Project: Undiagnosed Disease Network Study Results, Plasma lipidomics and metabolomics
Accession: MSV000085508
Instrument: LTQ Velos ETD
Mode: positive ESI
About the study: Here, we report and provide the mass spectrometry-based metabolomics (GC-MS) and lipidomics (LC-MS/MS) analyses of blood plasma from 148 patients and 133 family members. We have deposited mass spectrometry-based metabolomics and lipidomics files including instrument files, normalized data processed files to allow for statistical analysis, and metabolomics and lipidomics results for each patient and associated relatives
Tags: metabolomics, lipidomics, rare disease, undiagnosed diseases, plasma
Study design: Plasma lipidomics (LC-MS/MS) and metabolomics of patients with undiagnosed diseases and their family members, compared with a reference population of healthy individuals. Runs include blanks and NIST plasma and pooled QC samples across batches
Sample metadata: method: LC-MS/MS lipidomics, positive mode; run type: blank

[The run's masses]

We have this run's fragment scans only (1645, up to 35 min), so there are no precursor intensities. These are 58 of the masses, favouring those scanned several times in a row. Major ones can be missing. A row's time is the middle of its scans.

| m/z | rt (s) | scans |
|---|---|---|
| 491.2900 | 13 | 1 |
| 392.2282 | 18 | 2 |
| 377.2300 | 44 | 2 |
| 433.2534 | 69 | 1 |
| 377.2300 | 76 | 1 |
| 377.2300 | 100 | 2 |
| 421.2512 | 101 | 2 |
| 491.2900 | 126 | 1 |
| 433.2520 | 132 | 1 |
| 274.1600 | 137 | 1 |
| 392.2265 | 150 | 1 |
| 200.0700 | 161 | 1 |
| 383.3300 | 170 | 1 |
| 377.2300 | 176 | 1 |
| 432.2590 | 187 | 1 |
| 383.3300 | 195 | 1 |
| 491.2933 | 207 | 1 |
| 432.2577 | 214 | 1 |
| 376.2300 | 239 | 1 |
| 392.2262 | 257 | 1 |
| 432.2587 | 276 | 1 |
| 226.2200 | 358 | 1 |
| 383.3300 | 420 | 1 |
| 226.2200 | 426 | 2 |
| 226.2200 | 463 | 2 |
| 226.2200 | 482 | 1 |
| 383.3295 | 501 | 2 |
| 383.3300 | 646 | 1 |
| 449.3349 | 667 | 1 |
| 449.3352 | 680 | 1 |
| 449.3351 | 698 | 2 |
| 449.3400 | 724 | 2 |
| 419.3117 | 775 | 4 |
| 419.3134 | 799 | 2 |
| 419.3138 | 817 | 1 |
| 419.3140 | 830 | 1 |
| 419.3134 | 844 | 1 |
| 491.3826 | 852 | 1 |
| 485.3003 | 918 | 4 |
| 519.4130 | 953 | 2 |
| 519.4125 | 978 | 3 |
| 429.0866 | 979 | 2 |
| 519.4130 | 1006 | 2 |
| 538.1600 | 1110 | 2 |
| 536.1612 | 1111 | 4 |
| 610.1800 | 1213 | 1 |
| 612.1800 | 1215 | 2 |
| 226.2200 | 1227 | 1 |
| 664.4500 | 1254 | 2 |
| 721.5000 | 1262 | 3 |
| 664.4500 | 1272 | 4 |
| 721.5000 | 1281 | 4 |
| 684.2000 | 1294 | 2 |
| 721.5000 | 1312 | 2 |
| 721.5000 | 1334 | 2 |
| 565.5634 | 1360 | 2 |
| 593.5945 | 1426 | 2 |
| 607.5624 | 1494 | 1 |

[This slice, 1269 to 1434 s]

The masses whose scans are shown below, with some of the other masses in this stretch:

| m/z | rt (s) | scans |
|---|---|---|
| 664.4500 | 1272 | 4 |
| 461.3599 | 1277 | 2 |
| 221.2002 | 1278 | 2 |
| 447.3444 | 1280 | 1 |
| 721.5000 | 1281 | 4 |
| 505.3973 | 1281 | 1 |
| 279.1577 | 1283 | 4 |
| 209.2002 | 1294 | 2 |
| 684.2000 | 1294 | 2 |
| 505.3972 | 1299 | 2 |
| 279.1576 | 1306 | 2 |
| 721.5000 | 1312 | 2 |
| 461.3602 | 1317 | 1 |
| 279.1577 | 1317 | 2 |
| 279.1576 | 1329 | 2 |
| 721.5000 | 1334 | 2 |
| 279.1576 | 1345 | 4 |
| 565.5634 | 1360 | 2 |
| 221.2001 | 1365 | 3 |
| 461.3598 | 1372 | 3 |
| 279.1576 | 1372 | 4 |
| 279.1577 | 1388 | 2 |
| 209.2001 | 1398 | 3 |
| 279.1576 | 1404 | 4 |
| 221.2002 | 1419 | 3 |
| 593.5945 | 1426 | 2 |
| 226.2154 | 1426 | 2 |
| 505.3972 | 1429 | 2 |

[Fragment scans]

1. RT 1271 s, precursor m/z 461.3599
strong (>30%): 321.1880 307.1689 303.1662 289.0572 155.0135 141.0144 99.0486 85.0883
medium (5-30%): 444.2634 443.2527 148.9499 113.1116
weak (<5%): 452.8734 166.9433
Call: Best ion formula, uncertain: C29H49O4+. This scan alone may not settle the call. Much of the strong signal is not assigned to this ion.

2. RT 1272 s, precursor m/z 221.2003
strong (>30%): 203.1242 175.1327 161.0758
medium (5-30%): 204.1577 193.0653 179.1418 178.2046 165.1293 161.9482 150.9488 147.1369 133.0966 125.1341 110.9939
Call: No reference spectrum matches. No confident formula.

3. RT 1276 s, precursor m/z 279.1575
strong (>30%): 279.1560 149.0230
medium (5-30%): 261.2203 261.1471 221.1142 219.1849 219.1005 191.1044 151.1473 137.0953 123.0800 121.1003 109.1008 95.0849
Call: C16H23O4+; most likely C16H22O4 as [M+H]+. No structure assigned.
Annotated peaks:
279.1560 C16H23O4+ precursor
261.1471 C16H21O3+
219.1005 C13H15O3+
151.1473 C11H19+
149.0230 C8H5O3+
137.0953 C9H13O+
123.0800 C8H11O+
121.1003 C9H13+
109.1008 C8H13+
95.0849 C7H11+
Chance of each structure for C16H22O4 [M+H]+:
16% Dibutyl phthalate, CCCCOC(=O)c1ccccc1C(=O)OCCCC
9% Octyl hydrogen phthalate, CCCCCCCCOC(=O)c1ccccc1C(=O)O
4% Diisobutyl phthalate, CC(C)COC(=O)c1ccccc1C(=O)OCC(C)C
4% MEHP, CCCCC(CC)COC(=O)c1ccccc1C(=O)O
67% something else

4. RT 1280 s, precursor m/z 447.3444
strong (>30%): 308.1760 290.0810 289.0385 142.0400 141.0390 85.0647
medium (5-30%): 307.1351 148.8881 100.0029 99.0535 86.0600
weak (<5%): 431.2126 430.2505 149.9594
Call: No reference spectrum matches. No confident formula. Fragments with one fitting formula: 100.0029 C3H2NO3+, 86.0600 C4H8NO+.

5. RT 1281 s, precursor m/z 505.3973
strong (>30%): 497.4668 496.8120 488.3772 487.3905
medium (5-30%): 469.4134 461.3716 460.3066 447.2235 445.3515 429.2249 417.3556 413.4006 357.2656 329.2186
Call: Best ion formula, uncertain: C30H53N2O4+.

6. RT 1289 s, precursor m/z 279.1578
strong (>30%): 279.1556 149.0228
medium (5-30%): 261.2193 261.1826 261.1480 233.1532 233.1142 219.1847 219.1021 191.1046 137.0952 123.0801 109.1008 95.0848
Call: C16H23O4+; most likely C16H22O4 as [M+H]+. No structure assigned.
Annotated peaks:
261.1480 C16H21O3+
233.1532 C15H21O2+
219.1021 C13H15O3+
149.0228 C8H5O3+
137.0952 C9H13O+
123.0801 C8H11O+
109.1008 C8H13+
95.0848 C7H11+
Chance of each structure for C16H22O4 [M+H]+:
16% Dibutyl phthalate, CCCCOC(=O)c1ccccc1C(=O)OCCCC
5% Dibutyl terephthalate, CCCCOC(=O)c1ccc(C(=O)OCCCC)cc1
4% Octyl hydrogen phthalate, CCCCCCCCOC(=O)c1ccccc1C(=O)O
4% Diisobutyl phthalate, CC(C)COC(=O)c1ccccc1C(=O)OCC(C)C
3% bis(prop-1-ynyl) decanedioate, CC#COC(=O)CCCCCCCCC(=O)OC#CC
68% something else

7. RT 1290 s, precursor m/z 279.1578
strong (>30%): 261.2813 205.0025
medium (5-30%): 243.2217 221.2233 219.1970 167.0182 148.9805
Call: Composition C16H23O4+; not identified further. This scan alone may not settle the call. Much of the strong signal is not assigned to this ion.

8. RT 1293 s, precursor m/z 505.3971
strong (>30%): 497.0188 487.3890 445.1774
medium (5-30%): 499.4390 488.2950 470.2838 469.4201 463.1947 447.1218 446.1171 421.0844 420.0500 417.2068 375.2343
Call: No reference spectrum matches. No confident formula. Losses from the precursor: H2O to 487.3890, HCl to 469.4201.

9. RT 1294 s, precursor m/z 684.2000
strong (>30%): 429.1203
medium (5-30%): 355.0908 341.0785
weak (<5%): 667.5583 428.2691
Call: Reads as siloxane background ion. This scan alone may not settle the call.

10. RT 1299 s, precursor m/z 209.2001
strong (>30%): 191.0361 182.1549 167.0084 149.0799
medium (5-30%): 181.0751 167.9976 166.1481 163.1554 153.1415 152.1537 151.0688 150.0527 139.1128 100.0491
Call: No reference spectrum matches. No confident formula.

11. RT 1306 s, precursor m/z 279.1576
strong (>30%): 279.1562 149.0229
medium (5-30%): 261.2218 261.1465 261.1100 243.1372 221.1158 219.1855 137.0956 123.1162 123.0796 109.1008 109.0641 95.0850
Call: C16H23O4+; most likely C16H22O4 as [M+H]+. No structure assigned.
Annotated peaks:
279.1562 C16H23O4+ precursor
261.1465 C16H21O3+
243.1372 C16H19O2+
221.1158 C13H17O3+
149.0229 C8H5O3+
137.0956 C9H13O+
123.1162 C9H15+
123.0796 C8H11O+
109.1008 C8H13+
109.0641 C7H9O+
95.0850 C7H11+
Chance of each structure for C16H22O4 [M+H]+:
16% Dibutyl phthalate, CCCCOC(=O)c1ccccc1C(=O)OCCCC
4% Octyl hydrogen phthalate, CCCCCCCCOC(=O)c1ccccc1C(=O)O
80% something else

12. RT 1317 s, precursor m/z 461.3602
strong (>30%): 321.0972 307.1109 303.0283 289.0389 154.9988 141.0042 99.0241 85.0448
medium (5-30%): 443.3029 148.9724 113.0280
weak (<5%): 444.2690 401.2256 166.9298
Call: Best ion formula, uncertain: C29H49O4+. This scan alone may not settle the call. Much of the strong signal is not assigned to this ion.

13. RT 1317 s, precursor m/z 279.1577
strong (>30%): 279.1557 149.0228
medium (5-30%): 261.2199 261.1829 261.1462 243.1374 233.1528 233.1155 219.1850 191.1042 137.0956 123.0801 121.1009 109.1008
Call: C16H23O4+; most likely C16H22O4 as [M+H]+. No structure assigned.
Annotated peaks:
279.1557 C16H23O4+ precursor
243.1374 C16H19O2+
233.1528 C15H21O2+
233.1155 C14H17O3+
149.0228 C8H5O3+
137.0956 C9H13O+
123.0801 C8H11O+
121.1009 C9H13+
109.1008 C8H13+
Chance of each structure for C16H22O4 [M+H]+:
16% Dibutyl phthalate, CCCCOC(=O)c1ccccc1C(=O)OCCCC
5% Octyl hydrogen phthalate, CCCCCCCCOC(=O)c1ccccc1C(=O)O
3% Diisobutyl phthalate, CC(C)COC(=O)c1ccccc1C(=O)OCC(C)C
3% CC(=O)OCc1c(C)c(C)c(C)c(C)c1COC(C)=O
3% bis(prop-1-ynyl) decanedioate, CC#COC(=O)CCCCCCCCC(=O)OC#CC
70% something else

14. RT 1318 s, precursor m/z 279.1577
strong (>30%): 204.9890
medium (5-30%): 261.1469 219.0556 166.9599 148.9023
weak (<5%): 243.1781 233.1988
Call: Composition C16H23O4+; not identified further. This scan alone may not settle the call. Much of the strong signal is not assigned to this ion.

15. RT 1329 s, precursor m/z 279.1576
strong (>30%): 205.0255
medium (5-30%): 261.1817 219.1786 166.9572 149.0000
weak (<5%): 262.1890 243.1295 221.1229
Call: Composition C16H23O4+; not identified further. This scan alone may not settle the call. Much of the strong signal is not assigned to this ion.

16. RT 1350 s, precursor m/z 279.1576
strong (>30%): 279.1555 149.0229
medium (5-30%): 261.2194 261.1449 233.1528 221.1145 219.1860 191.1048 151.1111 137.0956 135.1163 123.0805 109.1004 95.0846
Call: C16H23O4+; most likely C16H22O4 as [M+H]+. No structure assigned.
Annotated peaks:
233.1528 C15H21O2+
151.1111 C10H15O+
149.0229 C8H5O3+
137.0956 C9H13O+
135.1163 C10H15+
123.0805 C8H11O+
109.1004 C8H13+
95.0846 C7H11+
Chance of each structure for C16H22O4 [M+H]+:
16% Dibutyl phthalate, CCCCOC(=O)c1ccccc1C(=O)OCCCC
5% Octyl hydrogen phthalate, CCCCCCCCOC(=O)c1ccccc1C(=O)O
3% bis(prop-1-ynyl) decanedioate, CC#COC(=O)CCCCCCCCC(=O)OC#CC
76% something else

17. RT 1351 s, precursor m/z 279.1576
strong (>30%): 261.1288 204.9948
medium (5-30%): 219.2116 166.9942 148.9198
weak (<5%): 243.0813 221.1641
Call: Composition C16H23O4+; not identified further. This scan alone may not settle the call. Much of the strong signal is not assigned to this ion.

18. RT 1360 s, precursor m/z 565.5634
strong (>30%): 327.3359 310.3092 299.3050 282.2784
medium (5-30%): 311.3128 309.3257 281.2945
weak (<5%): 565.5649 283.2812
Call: Likely N-[2-(hexadecanoylamino)ethyl]octadecanamide, CCCCCCCCCCCCCCCCCC(=O)NCCNC(=O)CCCCCCCCCCCCCCC or a close isomer (C36H72N2O2, [M+H]+). Likely class: Fatty Acyls.
Annotated peaks:
565.5649 C36H73N2O2+ precursor
327.3359 C20H43N2O+
310.3092 C20H40NO+
309.3257 C20H41N2+
299.3050 C18H39N2O+
282.2784 C18H36NO+
281.2945 C18H37N2+

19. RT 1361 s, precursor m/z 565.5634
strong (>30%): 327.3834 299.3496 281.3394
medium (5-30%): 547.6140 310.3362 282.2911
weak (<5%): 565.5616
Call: Composition C36H73N2O2+; not identified further. This scan alone may not settle the call. Much of the strong signal is not assigned to this ion.

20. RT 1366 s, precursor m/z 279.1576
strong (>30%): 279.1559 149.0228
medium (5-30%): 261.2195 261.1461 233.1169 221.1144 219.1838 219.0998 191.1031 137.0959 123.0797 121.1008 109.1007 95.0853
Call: C16H23O4+; most likely C16H22O4 as [M+H]+. No structure assigned.
Annotated peaks:
279.1559 C16H23O4+ precursor
233.1169 C14H17O3+
219.0998 C13H15O3+
149.0228 C8H5O3+
137.0959 C9H13O+
123.0797 C8H11O+
121.1008 C9H13+
109.1007 C8H13+
95.0853 C7H11+
Chance of each structure for C16H22O4 [M+H]+:
20% Dibutyl phthalate, CCCCOC(=O)c1ccccc1C(=O)OCCCC
6% Octyl hydrogen phthalate, CCCCCCCCOC(=O)c1ccccc1C(=O)O
4% Diisobutyl phthalate, CC(C)COC(=O)c1ccccc1C(=O)OCC(C)C
3% MEHP, CCCCC(CC)COC(=O)c1ccccc1C(=O)O
67% something else

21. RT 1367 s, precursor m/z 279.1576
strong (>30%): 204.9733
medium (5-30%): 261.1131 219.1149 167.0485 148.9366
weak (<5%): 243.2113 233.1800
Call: Composition C16H23O4+; not identified further. This scan alone may not settle the call. Much of the strong signal is not assigned to this ion.

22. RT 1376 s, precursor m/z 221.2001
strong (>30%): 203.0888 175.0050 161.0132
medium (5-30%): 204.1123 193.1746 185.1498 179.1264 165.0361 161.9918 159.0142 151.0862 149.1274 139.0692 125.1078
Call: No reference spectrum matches. No confident formula. Fragments with one fitting formula: 125.1078 C7H13N2+.

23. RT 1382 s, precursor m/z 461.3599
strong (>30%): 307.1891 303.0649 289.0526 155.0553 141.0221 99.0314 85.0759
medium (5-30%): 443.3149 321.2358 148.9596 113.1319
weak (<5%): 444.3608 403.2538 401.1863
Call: Best ion formula, uncertain: C29H49O4+. This scan alone may not settle the call. Much of the strong signal is not assigned to this ion.

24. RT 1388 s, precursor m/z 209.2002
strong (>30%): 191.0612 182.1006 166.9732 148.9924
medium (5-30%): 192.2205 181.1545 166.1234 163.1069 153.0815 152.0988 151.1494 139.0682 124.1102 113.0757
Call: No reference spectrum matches. No confident formula.

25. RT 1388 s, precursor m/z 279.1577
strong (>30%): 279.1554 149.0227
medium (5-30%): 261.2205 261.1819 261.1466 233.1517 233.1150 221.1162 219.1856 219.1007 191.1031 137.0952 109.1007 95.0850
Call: C16H23O4+; most likely C16H22O4 as [M+H]+. No structure assigned.
Annotated peaks:
261.1466 C16H21O3+
221.1162 C13H17O3+
219.1007 C13H15O3+
149.0227 C8H5O3+
137.0952 C9H13O+
109.1007 C8H13+
95.0850 C7H11+
Chance of each structure for C16H22O4 [M+H]+:
29% Dibutyl phthalate, CCCCOC(=O)c1ccccc1C(=O)OCCCC
3% Diisobutyl phthalate, CC(C)COC(=O)c1ccccc1C(=O)OCC(C)C
68% something else

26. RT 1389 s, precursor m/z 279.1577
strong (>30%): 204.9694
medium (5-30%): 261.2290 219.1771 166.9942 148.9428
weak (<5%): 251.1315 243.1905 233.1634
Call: Composition C16H23O4+; not identified further. This scan alone may not settle the call. Much of the strong signal is not assigned to this ion.

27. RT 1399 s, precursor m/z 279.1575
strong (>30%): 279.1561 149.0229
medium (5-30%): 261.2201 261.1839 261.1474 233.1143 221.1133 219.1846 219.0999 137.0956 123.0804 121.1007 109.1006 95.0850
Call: C16H23O4+; most likely C16H22O4 as [M+H]+. No structure assigned. Likely class: Benzene and substituted derivatives.
Annotated peaks:
279.1561 C16H23O4+ precursor
261.1474 C16H21O3+
219.0999 C13H15O3+
149.0229 C8H5O3+
137.0956 C9H13O+
123.0804 C8H11O+
121.1007 C9H13+
109.1006 C8H13+
95.0850 C7H11+

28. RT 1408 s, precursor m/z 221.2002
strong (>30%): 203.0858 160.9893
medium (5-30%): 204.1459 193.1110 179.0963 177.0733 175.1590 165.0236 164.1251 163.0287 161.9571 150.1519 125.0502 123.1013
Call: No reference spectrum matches. No confident formula. Losses from the precursor: C2H6O to 175.1590.

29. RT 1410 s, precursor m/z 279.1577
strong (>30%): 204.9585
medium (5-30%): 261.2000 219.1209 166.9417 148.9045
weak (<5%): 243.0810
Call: Composition C16H23O4+; not identified further. This scan alone may not settle the call. Much of the strong signal is not assigned to this ion.

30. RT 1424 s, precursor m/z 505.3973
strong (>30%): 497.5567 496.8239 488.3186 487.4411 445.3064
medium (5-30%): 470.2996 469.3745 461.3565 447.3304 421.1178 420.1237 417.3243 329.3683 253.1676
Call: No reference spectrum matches. No confident formula. Losses from the precursor: 2 H2O to 469.3745, C6H8O6 to 329.3683.

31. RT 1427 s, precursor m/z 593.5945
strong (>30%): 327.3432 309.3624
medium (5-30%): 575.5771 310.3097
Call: C38H77N2O2+; most likely C38H76N2O2 as [M+H]+. No structure assigned. Much of the strong signal is not assigned to this ion.

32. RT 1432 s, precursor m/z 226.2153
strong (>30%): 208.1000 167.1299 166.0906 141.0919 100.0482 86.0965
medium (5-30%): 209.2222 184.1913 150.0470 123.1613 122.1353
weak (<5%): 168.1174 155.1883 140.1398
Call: Best ion formula, uncertain: C14H28NO+. Much of the strong signal is not assigned to this ion.

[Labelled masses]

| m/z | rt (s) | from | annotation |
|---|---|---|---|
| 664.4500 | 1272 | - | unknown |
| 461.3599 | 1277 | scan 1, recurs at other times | tentatively C29H49O4+ (the spectrum may be mixed) (perhaps background, or a peak's tail) |
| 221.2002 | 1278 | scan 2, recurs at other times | unknown (perhaps background, or a peak's tail) |
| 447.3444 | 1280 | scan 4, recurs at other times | unknown (perhaps background, or a peak's tail) |
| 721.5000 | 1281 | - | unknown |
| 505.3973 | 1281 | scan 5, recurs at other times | tentatively C30H53N2O4+ (perhaps background, or a peak's tail) |
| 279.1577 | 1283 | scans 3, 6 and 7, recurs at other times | probably C16H22O4 [M+H]+ (perhaps background, or a peak's tail) |
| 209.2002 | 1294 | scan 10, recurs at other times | unknown (perhaps background, or a peak's tail) |
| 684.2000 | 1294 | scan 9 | probably a siloxane background ion |
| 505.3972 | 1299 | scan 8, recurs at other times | unknown (perhaps background, or a peak's tail) |
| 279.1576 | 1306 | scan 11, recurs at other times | probably C16H22O4 [M+H]+ (perhaps background, or a peak's tail) |
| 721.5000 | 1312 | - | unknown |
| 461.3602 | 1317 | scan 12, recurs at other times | tentatively C29H49O4+ (the spectrum may be mixed) (perhaps background, or a peak's tail) |
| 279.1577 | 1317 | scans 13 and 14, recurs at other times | probably C16H22O4 [M+H]+ (perhaps background, or a peak's tail) |
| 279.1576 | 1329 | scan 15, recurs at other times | probably C16H23O4+ (the spectrum may be mixed) (perhaps background, or a peak's tail) |
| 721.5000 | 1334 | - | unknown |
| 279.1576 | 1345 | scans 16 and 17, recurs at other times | probably C16H22O4 [M+H]+ (perhaps background, or a peak's tail) |
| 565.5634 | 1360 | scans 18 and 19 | likely N-[2-(hexadecanoylamino)ethyl]octadecanamide or an isomer, C36H72N2O2 [M+H]+, usually a lab contaminant |
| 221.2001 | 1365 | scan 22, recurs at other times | unknown (perhaps background, or a peak's tail) |
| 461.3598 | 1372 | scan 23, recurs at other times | tentatively C29H49O4+ (the spectrum may be mixed) (perhaps background, or a peak's tail) |
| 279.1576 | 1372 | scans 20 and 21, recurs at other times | probably C16H22O4 [M+H]+ (perhaps background, or a peak's tail) |
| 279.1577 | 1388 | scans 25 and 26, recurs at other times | probably C16H22O4 [M+H]+ (perhaps background, or a peak's tail) |
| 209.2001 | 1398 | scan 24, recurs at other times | unknown (perhaps background, or a peak's tail) |
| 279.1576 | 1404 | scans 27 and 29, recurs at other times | probably C16H22O4 [M+H]+ (perhaps background, or a peak's tail) |
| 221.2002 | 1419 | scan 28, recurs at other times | unknown (perhaps background, or a peak's tail) |
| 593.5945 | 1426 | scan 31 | probably C38H76N2O2 [M+H]+ (the spectrum may be mixed) |
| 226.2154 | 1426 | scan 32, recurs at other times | tentatively C14H28NO+ (the spectrum may be mixed) (perhaps background, or a peak's tail) |
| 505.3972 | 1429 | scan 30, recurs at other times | unknown (perhaps background, or a peak's tail) |